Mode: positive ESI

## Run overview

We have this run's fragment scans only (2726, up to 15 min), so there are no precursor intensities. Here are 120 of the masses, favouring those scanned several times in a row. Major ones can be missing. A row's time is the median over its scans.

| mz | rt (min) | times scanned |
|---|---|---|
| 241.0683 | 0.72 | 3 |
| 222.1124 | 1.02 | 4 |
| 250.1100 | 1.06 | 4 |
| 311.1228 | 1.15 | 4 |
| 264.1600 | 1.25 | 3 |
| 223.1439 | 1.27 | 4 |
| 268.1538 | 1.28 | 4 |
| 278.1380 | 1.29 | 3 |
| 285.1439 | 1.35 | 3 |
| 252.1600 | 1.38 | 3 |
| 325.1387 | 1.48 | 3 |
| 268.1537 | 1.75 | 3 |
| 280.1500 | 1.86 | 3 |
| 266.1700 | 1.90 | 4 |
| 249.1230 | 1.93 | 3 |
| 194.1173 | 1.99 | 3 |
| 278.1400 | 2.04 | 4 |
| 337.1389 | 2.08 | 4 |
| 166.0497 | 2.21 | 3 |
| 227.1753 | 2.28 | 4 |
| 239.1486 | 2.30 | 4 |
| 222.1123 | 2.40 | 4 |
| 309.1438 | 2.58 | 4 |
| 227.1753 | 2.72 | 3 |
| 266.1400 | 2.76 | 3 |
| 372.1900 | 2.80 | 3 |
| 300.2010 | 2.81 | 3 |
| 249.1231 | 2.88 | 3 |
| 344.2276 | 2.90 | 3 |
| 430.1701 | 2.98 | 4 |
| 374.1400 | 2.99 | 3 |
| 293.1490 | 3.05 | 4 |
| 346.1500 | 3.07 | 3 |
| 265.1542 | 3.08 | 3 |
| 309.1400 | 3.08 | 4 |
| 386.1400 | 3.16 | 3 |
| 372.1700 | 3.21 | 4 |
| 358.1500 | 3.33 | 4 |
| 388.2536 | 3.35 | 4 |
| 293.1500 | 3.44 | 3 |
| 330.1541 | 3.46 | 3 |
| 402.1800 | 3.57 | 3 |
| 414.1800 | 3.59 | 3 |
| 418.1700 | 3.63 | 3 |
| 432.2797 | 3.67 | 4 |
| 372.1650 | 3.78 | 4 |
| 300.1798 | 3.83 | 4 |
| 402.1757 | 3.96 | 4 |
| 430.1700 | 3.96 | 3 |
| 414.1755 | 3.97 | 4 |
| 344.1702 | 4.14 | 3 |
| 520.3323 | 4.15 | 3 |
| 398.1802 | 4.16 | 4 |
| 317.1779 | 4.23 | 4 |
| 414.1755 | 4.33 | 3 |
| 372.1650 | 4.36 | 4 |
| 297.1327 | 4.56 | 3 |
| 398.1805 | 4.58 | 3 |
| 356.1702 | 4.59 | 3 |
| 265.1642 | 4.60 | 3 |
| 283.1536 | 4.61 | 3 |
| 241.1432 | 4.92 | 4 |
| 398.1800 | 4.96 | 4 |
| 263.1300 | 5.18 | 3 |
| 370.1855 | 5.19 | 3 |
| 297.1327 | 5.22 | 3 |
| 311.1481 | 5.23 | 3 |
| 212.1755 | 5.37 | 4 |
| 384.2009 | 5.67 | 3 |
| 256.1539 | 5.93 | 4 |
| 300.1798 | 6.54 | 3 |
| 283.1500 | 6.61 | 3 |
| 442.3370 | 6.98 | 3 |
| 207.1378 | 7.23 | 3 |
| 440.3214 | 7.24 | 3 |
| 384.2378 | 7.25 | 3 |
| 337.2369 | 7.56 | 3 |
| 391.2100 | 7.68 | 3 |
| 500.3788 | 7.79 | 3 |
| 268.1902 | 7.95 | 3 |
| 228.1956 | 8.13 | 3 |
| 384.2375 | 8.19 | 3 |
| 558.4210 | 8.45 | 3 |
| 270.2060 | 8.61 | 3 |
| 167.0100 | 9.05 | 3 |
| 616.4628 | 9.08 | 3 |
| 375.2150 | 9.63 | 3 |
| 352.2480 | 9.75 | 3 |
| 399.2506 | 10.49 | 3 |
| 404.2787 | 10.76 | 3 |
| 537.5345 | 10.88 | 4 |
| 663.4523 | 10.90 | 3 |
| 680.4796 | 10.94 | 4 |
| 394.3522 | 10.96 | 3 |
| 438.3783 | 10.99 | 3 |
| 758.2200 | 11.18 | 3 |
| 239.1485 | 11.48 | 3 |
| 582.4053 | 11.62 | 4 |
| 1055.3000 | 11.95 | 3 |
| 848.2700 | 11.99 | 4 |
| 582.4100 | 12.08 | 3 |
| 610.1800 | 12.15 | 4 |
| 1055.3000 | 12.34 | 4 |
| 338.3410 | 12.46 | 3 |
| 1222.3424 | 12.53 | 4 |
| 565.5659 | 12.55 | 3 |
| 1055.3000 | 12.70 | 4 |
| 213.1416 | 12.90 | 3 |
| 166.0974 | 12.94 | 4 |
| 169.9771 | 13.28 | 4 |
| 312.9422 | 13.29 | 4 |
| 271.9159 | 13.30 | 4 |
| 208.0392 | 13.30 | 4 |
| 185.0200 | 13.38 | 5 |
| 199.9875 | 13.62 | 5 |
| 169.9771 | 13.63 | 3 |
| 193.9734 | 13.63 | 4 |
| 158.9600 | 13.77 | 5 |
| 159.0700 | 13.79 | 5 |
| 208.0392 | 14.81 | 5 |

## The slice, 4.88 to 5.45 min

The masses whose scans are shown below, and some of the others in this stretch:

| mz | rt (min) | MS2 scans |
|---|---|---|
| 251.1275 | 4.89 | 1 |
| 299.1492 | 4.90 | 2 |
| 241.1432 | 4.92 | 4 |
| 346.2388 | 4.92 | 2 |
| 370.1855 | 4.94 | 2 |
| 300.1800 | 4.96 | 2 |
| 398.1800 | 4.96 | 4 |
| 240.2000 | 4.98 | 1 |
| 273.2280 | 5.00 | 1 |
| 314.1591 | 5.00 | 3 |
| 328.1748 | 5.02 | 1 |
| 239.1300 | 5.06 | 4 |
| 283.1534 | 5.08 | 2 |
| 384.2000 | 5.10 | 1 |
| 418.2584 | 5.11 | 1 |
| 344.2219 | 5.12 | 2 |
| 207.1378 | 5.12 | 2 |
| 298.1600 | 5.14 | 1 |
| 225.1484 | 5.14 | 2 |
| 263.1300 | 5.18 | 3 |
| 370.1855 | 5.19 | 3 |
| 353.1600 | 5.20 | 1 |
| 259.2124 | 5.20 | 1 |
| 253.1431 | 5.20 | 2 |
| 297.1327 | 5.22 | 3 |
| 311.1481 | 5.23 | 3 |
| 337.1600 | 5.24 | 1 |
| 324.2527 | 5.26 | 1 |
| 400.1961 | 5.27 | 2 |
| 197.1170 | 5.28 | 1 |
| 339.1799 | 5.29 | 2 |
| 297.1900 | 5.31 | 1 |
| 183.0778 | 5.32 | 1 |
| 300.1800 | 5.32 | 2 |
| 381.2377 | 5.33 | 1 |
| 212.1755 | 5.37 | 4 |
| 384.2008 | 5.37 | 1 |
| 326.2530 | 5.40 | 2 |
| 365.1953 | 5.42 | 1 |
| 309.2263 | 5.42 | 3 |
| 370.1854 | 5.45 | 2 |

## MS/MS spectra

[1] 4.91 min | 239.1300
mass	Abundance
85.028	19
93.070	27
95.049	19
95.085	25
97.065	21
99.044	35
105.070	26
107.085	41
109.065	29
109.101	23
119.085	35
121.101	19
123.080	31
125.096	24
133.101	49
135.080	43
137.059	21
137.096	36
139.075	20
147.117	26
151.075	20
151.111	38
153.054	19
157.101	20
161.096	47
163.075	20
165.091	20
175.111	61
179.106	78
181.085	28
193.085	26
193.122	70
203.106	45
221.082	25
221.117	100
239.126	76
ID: Ion formula C13H19O4+; adduct and structure open. Confidence 0.92.
Peak assignments: 239.126 C13H19O4+ precursor | 221.117 C13H17O3+ | 203.106 C13H15O2+ | 193.122 C12H17O2+ | 193.085 C11H13O3+ | 181.085 C10H13O3+ | 179.106 C11H15O2+ | 175.111 C12H15O+ | 165.091 C10H13O2+ | 163.075 C10H11O2+ | 161.096 C11H13O+ | 157.101 C12H13+ | 153.054 C8H9O3+ | 151.111 C10H15O+ | 151.075 C9H11O2+ | 147.117 C11H15+ | 139.075 C8H11O2+ | 137.096 C9H13O+ | 137.059 C8H9O2+ | 125.096 C8H13O+ | 119.085 C9H11+ | 109.101 C8H13+ | 109.065 C7H9O+ | 107.085 C8H11+ | 105.070 C8H9+ | 99.044 C5H7O2+ | 97.065 C6H9O+ | 95.085 C7H11+ | 95.049 C6H7O+ | 93.070 C7H9+ | 85.028 C4H5O2+

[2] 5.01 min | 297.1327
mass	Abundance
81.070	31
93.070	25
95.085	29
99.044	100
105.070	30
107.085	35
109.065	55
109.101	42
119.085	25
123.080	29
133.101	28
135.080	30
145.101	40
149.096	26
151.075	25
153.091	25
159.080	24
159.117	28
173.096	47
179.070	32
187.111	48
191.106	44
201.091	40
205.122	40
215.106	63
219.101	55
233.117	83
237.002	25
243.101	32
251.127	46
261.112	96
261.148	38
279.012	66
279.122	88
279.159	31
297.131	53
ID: Ion formula C15H21O6+; adduct and structure open. Confidence 1.00.
Peak assignments: 297.131 C15H21O6+ precursor | 279.122 C15H19O5+ | 261.112 C15H17O4+ | 251.127 C14H19O4+ | 243.101 C15H15O3+ | 233.117 C14H17O3+ | 219.101 C13H15O3+ | 215.106 C14H15O2+ | 205.122 C13H17O2+ | 201.091 C13H13O2+ | 191.106 C12H15O2+ | 187.111 C13H15O+ | 179.070 C10H11O3+ | 173.096 C12H13O+ | 159.080 C11H11O+ | 153.091 C9H13O2+ | 151.075 C9H11O2+ | 149.096 C10H13O+ | 119.085 C9H11+ | 109.101 C8H13+ | 109.065 C7H9O+ | 107.085 C8H11+ | 105.070 C8H9+ | 99.044 C5H7O2+ | 95.085 C7H11+ | 93.070 C7H9+ | 81.070 C6H9+

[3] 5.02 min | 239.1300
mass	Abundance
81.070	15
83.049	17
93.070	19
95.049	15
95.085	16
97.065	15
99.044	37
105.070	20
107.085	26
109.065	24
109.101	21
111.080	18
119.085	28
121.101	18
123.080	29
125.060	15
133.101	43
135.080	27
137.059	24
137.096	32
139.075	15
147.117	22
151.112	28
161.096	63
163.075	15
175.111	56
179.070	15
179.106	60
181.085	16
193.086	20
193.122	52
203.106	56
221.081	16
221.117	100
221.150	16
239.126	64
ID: Ion formula C13H19O4+; adduct and structure open. Confidence 0.92.
Peak assignments: 239.126 C13H19O4+ precursor | 221.117 C13H17O3+ | 203.106 C13H15O2+ | 193.122 C12H17O2+ | 193.086 C11H13O3+ | 181.085 C10H13O3+ | 179.106 C11H15O2+ | 179.070 C10H11O3+ | 175.111 C12H15O+ | 163.075 C10H11O2+ | 161.096 C11H13O+ | 151.112 C10H15O+ | 147.117 C11H15+ | 139.075 C8H11O2+ | 137.096 C9H13O+ | 137.059 C8H9O2+ | 125.060 C7H9O2+ | 119.085 C9H11+ | 111.080 C7H11O+ | 109.101 C8H13+ | 109.065 C7H9O+ | 107.085 C8H11+ | 105.070 C8H9+ | 99.044 C5H7O2+ | 97.065 C6H9O+ | 95.085 C7H11+ | 95.049 C6H7O+ | 93.070 C7H9+ | 83.049 C5H7O+ | 81.070 C6H9+

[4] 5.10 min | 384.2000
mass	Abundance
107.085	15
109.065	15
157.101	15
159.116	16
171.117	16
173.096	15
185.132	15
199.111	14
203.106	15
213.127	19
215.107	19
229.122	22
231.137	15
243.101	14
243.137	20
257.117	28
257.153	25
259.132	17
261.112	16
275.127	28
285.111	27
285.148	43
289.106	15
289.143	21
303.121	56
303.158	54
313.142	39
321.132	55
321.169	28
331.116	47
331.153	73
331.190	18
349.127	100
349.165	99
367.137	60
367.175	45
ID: Likely formula C19H26O7 ([M+NH4]+, ion C19H30NO7+). Confidence 0.99.
Peak assignments: 367.175 C19H27O7+ | 349.165 C19H25O6+ | 331.153 C19H23O5+ | 321.169 C18H25O5+ | 321.132 C17H21O6+ | 313.142 C19H21O4+ | 303.158 C18H23O4+ | 303.121 C17H19O5+ | 289.143 C17H21O4+ | 289.106 C16H17O5+ | 285.148 C18H21O3+ | 285.111 C17H17O4+ | 275.127 C16H19O4+ | 259.132 C16H19O3+ | 257.153 C17H21O2+ | 257.117 C16H17O3+ | 243.137 C16H19O2+ | 231.137 C15H19O2+ | 203.106 C13H15O2+ | 199.111 C14H15O+ | 185.132 C14H17+ | 173.096 C12H13O+ | 171.117 C13H15+ | 157.101 C12H13+ | 109.065 C7H9O+ | 107.085 C8H11+

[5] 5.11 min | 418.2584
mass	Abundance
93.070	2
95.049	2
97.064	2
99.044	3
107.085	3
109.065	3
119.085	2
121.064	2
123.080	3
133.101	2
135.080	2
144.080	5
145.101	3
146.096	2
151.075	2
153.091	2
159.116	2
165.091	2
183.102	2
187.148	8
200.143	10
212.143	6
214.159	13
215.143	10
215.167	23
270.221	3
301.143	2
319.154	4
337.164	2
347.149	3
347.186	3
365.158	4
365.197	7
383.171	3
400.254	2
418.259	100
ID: Candidate ion formulas, none certain: C24H36NO5+ 0.81. Under C24H36NO5+: assigned product ions: 347.186 C20H27O5+, 319.154 C18H23O5+, 301.143 C18H21O4+, 270.221 C19H28N+, 215.143 C15H19O+, 214.159 C15H20N+, 212.143 C15H18N+, 200.143 C14H18N+, 187.148 C14H19+, 183.102 C10H15O3+, 165.091 C10H13O2+, 153.091 C9H13O2+, 151.075 C9H11O2+, 121.064 C8H9O+, 119.085 C9H11+, 109.065 C7H9O+, 107.085 C8H11+, 99.044 C5H7O2+, 97.064 C6H9O+, 95.049 C6H7O+, 93.070 C7H9+. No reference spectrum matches.

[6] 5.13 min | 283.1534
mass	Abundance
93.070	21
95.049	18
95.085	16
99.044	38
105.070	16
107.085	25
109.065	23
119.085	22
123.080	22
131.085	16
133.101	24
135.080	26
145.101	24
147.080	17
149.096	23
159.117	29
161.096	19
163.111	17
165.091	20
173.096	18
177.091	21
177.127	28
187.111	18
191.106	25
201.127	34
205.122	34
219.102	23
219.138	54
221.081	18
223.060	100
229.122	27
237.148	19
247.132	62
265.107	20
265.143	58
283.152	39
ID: Likely formula C15H22O5 ([M+H]+, ion C15H23O5+). Confidence 0.85.
Peak assignments: 283.152 C15H23O5+ precursor | 265.143 C15H21O4+ | 247.132 C15H19O3+ | 237.148 C14H21O3+ | 229.122 C15H17O2+ | 221.081 C12H13O4+ | 219.138 C14H19O2+ | 205.122 C13H17O2+ | 201.127 C14H17O+ | 191.106 C12H15O2+ | 187.111 C13H15O+ | 177.127 C12H17O+ | 177.091 C11H13O2+ | 173.096 C12H13O+ | 165.091 C10H13O2+ | 163.111 C11H15O+ | 161.096 C11H13O+ | 149.096 C10H13O+ | 147.080 C10H11O+ | 131.085 C10H11+ | 119.085 C9H11+ | 109.065 C7H9O+ | 107.085 C8H11+ | 105.070 C8H9+ | 99.044 C5H7O2+ | 95.085 C7H11+ | 95.049 C6H7O+ | 93.070 C7H9+

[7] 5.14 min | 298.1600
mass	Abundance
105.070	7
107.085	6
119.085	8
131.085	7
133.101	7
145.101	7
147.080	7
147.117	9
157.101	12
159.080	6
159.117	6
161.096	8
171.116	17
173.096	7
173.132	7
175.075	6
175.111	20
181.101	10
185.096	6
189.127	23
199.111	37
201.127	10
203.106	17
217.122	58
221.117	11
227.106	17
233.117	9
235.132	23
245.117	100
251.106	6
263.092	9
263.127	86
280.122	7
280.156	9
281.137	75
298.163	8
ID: Low-mass fragments fit 173.132 C13H17+, 171.116 C13H15+, 147.117 C11H15+, 131.085 C10H11+, 119.085 C9H11+, 107.085 C8H11+, 105.070 C8H9+. Formula: undetermined. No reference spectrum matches.

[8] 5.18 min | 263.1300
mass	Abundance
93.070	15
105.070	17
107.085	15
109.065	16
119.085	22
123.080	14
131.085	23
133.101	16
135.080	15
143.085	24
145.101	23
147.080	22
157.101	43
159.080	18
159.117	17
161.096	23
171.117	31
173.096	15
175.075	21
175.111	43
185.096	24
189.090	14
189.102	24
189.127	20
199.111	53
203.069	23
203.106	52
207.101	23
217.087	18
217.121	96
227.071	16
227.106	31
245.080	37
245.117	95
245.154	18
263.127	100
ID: Best ion formula, uncertain: C15H19O4+. Confidence 0.80.
Peak assignments: 263.127 C15H19O4+ precursor | 245.117 C15H17O3+ | 227.106 C15H15O2+ | 217.121 C14H17O2+ | 207.101 C12H15O3+ | 203.106 C13H15O2+ | 203.069 C12H11O3+ | 199.111 C14H15O+ | 189.127 C13H17O+ | 189.090 C12H13O2+ | 185.096 C13H13O+ | 175.111 C12H15O+ | 175.075 C11H11O2+ | 173.096 C12H13O+ | 171.117 C13H15+ | 161.096 C11H13O+ | 159.080 C11H11O+ | 157.101 C12H13+ | 147.080 C10H11O+ | 143.085 C11H11+ | 131.085 C10H11+ | 119.085 C9H11+ | 109.065 C7H9O+ | 107.085 C8H11+ | 105.070 C8H9+ | 93.070 C7H9+

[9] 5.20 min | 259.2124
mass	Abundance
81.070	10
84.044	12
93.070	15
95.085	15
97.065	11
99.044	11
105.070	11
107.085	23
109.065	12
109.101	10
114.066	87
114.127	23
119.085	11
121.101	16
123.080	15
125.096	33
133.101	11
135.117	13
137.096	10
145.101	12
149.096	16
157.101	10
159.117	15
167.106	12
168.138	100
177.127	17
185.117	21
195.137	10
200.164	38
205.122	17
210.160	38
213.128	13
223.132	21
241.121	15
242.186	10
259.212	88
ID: Best ion formula, uncertain: C12H27N4O2+. Confidence 0.75.
Peak assignments: 259.212 C12H27N4O2+ precursor | 242.186 C12H24N3O2+ | 210.160 C11H20N3O+ | 200.164 C11H22NO2+ | 195.137 C10H17N3O+• | 168.138 C10H18NO+ | 137.096 C9H13O+ | 135.117 C10H15+ | 125.096 C8H13O+ | 119.085 C9H11+ | 114.127 C7H16N+ | 114.066 C4H8N3O+ | 109.101 C8H13+ | 109.065 C7H9O+ | 107.085 C8H11+ | 105.070 C8H9+ | 99.044 C5H7O2+ | 97.065 C6H9O+ | 95.085 C7H11+ | 93.070 C7H9+ | 84.044 C4H6NO+ | 81.070 C6H9+

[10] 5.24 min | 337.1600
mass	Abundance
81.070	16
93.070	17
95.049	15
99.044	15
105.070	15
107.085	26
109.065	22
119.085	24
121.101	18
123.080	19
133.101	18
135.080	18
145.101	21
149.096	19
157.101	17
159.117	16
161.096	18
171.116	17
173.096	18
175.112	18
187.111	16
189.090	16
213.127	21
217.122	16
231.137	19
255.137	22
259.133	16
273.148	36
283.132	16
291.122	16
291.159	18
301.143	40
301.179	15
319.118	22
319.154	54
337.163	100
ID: Probably not a sample metabolite as such: calcium adduct ion, CaC13H31NO4S+. A better scan would help confirm this. Confidence 0.65.

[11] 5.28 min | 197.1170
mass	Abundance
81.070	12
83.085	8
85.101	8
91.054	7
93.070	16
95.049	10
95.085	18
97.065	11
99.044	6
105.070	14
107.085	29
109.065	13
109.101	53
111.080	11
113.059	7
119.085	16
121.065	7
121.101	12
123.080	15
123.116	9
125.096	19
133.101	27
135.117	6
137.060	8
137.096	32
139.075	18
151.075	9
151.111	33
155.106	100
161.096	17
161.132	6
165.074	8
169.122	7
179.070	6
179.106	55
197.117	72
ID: Tentatively Loliolide, CC1(C)CC(O)CC2(C)OC(=O)C=C12 (C11H16O3, [M+H]+). Confidence 0.54.
Peak assignments: 197.117 C11H17O3+ precursor | 179.106 C11H15O2+ | 169.122 C10H17O2+ | 161.096 C11H13O+ | 155.106 C9H15O2+ | 151.111 C10H15O+ | 151.075 C9H11O2+ | 139.075 C8H11O2+ | 137.096 C9H13O+ | 137.060 C8H9O2+ | 135.117 C10H15+ | 125.096 C8H13O+ | 123.116 C9H15+ | 121.065 C8H9O+ | 119.085 C9H11+ | 113.059 C6H9O2+ | 111.080 C7H11O+ | 109.101 C8H13+ | 109.065 C7H9O+ | 107.085 C8H11+ | 105.070 C8H9+ | 99.044 C5H7O2+ | 97.065 C6H9O+ | 95.085 C7H11+ | 95.049 C6H7O+ | 93.070 C7H9+ | 91.054 C7H7+ | 85.101 C6H13+ | 83.085 C6H11+ | 81.070 C6H9+
Structure candidates for C11H16O3 [M+H]+, most likely first: 0.54 Loliolide, CC1(C)CC(O)CC2(C)OC(=O)C=C12 | 0.03 2-acetyl-4,4,6-trimethylcyclohexane-1,3-dione, CC(=O)C1C(=O)C(C)CC(C)(C)C1=O | 0.43 other

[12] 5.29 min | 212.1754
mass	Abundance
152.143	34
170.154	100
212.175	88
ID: Likely formula C11H21N3O ([M+H]+, ion C11H22N3O+). Confidence 0.82.
Peak assignments: 212.175 C11H22N3O+ precursor | 170.154 C10H20NO+ | 152.143 C10H18N+

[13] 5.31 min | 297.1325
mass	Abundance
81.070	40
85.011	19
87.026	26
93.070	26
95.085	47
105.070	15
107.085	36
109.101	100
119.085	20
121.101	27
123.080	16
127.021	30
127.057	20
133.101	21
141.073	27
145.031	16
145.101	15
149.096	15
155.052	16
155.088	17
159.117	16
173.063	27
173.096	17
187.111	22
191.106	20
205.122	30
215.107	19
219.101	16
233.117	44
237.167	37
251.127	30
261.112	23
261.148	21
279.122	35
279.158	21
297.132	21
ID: Likely formula C15H20O6 ([M+H]+, ion C15H21O6+). Confidence 0.89.
Peak assignments: 297.132 C15H21O6+ precursor | 279.122 C15H19O5+ | 261.112 C15H17O4+ | 251.127 C14H19O4+ | 233.117 C14H17O3+ | 219.101 C13H15O3+ | 215.107 C14H15O2+ | 205.122 C13H17O2+ | 191.106 C12H15O2+ | 187.111 C13H15O+ | 173.096 C12H13O+ | 149.096 C10H13O+ | 119.085 C9H11+ | 109.101 C8H13+ | 107.085 C8H11+ | 105.070 C8H9+ | 95.085 C7H11+ | 93.070 C7H9+ | 81.070 C6H9+

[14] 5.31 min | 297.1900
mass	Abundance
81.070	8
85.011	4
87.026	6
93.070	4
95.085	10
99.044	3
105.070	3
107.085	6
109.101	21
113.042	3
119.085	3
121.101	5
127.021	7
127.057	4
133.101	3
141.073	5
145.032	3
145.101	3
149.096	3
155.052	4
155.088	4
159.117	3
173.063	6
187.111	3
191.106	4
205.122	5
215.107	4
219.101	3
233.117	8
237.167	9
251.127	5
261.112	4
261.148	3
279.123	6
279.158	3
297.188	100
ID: Low-mass fragments fit 149.096 C10H13O+, 119.085 C9H11+, 109.101 C8H13+, 107.085 C8H11+, 105.070 C8H9+, 99.044 C5H7O2+, 95.085 C7H11+, 93.070 C7H9+, 81.070 C6H9+. Formula: undetermined. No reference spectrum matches.

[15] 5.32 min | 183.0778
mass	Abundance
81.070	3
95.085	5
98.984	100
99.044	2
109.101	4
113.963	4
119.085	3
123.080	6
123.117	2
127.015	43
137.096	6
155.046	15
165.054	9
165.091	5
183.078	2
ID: [M+H]+ of C6H15O4P; a weak lead is Triethyl phosphate, CCOP(=O)(OCC)OCC or something close to it. A better scan would help confirm this. Confidence 0.69.
Peak assignments: 183.078 C6H16O4P+ precursor | 155.046 C4H12O4P+ | 127.015 C2H8O4P+ | 98.984 H4O4P+
Structure candidates for C6H15O4P [M+H]+, most likely first: 0.45 Triethyl phosphate, CCOP(=O)(OCC)OCC | 0.55 other

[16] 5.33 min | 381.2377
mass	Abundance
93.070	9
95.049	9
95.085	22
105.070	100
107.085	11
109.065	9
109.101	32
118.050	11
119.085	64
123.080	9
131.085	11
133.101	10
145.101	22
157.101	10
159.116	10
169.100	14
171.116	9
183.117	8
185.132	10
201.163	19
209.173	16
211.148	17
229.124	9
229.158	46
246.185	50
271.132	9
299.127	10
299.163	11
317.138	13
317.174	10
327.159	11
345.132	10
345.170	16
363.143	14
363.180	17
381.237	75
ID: Low-mass fragments fit 171.116 C13H15+, 169.100 C13H13+, 157.101 C12H13+, 131.085 C10H11+, 119.085 C9H11+, 118.050 C4H8NO3+, 109.101 C8H13+, 109.065 C7H9O+, 107.085 C8H11+, 105.070 C8H9+, 95.085 C7H11+, 95.049 C6H7O+, 93.070 C7H9+. Candidate ion formulas, none certain: C20H33N2O5+ 0.47. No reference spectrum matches.

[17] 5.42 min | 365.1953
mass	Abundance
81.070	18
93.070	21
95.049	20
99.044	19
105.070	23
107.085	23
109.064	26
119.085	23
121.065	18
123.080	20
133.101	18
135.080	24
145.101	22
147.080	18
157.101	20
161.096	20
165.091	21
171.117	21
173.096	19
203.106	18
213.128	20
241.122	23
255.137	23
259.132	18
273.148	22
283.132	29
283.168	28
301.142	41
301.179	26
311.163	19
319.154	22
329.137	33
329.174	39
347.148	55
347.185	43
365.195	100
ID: Ion formula C20H29O6+; adduct and structure open. Confidence 1.00.
Peak assignments: 365.195 C20H29O6+ precursor | 347.185 C20H27O5+ | 329.174 C20H25O4+ | 319.154 C18H23O5+ | 311.163 C20H23O3+ | 301.179 C19H25O3+ | 301.142 C18H21O4+ | 283.168 C19H23O2+ | 283.132 C18H19O3+ | 273.148 C17H21O3+ | 259.132 C16H19O3+ | 255.137 C17H19O2+ | 213.128 C15H17O+ | 203.106 C13H15O2+ | 173.096 C12H13O+ | 171.117 C13H15+ | 165.091 C10H13O2+ | 161.096 C11H13O+ | 157.101 C12H13+ | 147.080 C10H11O+ | 121.065 C8H9O+ | 119.085 C9H11+ | 109.064 C7H9O+ | 107.085 C8H11+ | 105.070 C8H9+ | 99.044 C5H7O2+ | 95.049 C6H7O+ | 93.070 C7H9+ | 81.070 C6H9+

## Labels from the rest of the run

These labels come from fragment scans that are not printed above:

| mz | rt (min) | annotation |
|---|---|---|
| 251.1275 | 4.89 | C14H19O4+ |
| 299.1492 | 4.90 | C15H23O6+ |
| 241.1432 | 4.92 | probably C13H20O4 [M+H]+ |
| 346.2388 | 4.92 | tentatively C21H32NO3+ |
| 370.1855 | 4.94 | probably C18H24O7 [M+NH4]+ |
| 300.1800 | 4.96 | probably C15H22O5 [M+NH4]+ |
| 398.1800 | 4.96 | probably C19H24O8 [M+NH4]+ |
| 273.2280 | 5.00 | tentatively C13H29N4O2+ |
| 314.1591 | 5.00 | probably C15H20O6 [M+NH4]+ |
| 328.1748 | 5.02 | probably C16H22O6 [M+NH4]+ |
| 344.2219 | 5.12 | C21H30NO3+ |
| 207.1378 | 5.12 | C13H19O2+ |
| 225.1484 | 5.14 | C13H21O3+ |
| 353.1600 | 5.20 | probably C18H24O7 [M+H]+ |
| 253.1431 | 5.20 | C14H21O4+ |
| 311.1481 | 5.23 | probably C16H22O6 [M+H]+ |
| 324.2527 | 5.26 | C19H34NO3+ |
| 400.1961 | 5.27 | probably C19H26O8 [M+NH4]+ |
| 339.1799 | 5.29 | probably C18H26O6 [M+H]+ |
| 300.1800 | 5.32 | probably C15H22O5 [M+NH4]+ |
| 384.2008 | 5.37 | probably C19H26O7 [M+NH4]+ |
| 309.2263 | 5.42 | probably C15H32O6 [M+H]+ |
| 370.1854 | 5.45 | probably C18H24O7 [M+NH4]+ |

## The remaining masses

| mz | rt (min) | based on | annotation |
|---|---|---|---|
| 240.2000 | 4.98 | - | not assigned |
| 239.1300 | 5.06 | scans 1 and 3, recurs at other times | C13H19O4+ (perhaps background, or a peak's tail) |
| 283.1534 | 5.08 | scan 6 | probably C15H22O5 [M+H]+ |
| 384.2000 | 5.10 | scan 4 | probably C19H26O7 [M+NH4]+ |
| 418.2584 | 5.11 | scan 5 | not assigned |
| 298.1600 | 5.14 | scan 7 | not assigned |
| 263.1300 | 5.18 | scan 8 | tentatively C15H19O4+ |
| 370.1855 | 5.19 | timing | probably [M+NH4]+ of the molecule that gives 353.1600 (C18H24O7) |
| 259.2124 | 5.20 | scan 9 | tentatively C12H27N4O2+ |
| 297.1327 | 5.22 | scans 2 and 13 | probably C15H20O6 [M+H]+ |
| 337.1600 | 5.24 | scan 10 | probably a calcium adduct ion |
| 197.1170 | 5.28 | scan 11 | tentatively Loliolide, C11H16O3 [M+H]+ |
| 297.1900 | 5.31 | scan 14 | not assigned |
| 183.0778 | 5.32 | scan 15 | tentatively Triethyl phosphate or an isomer, C6H15O4P [M+H]+, usually a lab contaminant |
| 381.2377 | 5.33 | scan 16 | not assigned |
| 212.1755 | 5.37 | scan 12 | probably C11H21N3O [M+H]+ |
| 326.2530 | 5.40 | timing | probably [M+NH4]+ of the molecule that gives 309.2263 (C15H32O6) |
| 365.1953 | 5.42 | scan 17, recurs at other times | C20H29O6+ (perhaps background, or a peak's tail) |

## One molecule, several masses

- At 5.20 min, 2 masses probably come from one molecule, C18H24O7: 353.1600 [M+H]+ and 370.1855 [M+NH4]+.
- At 5.42 min, 2 masses probably come from one molecule, C15H32O6: 309.2263 [M+H]+ and 326.2530 [M+NH4]+.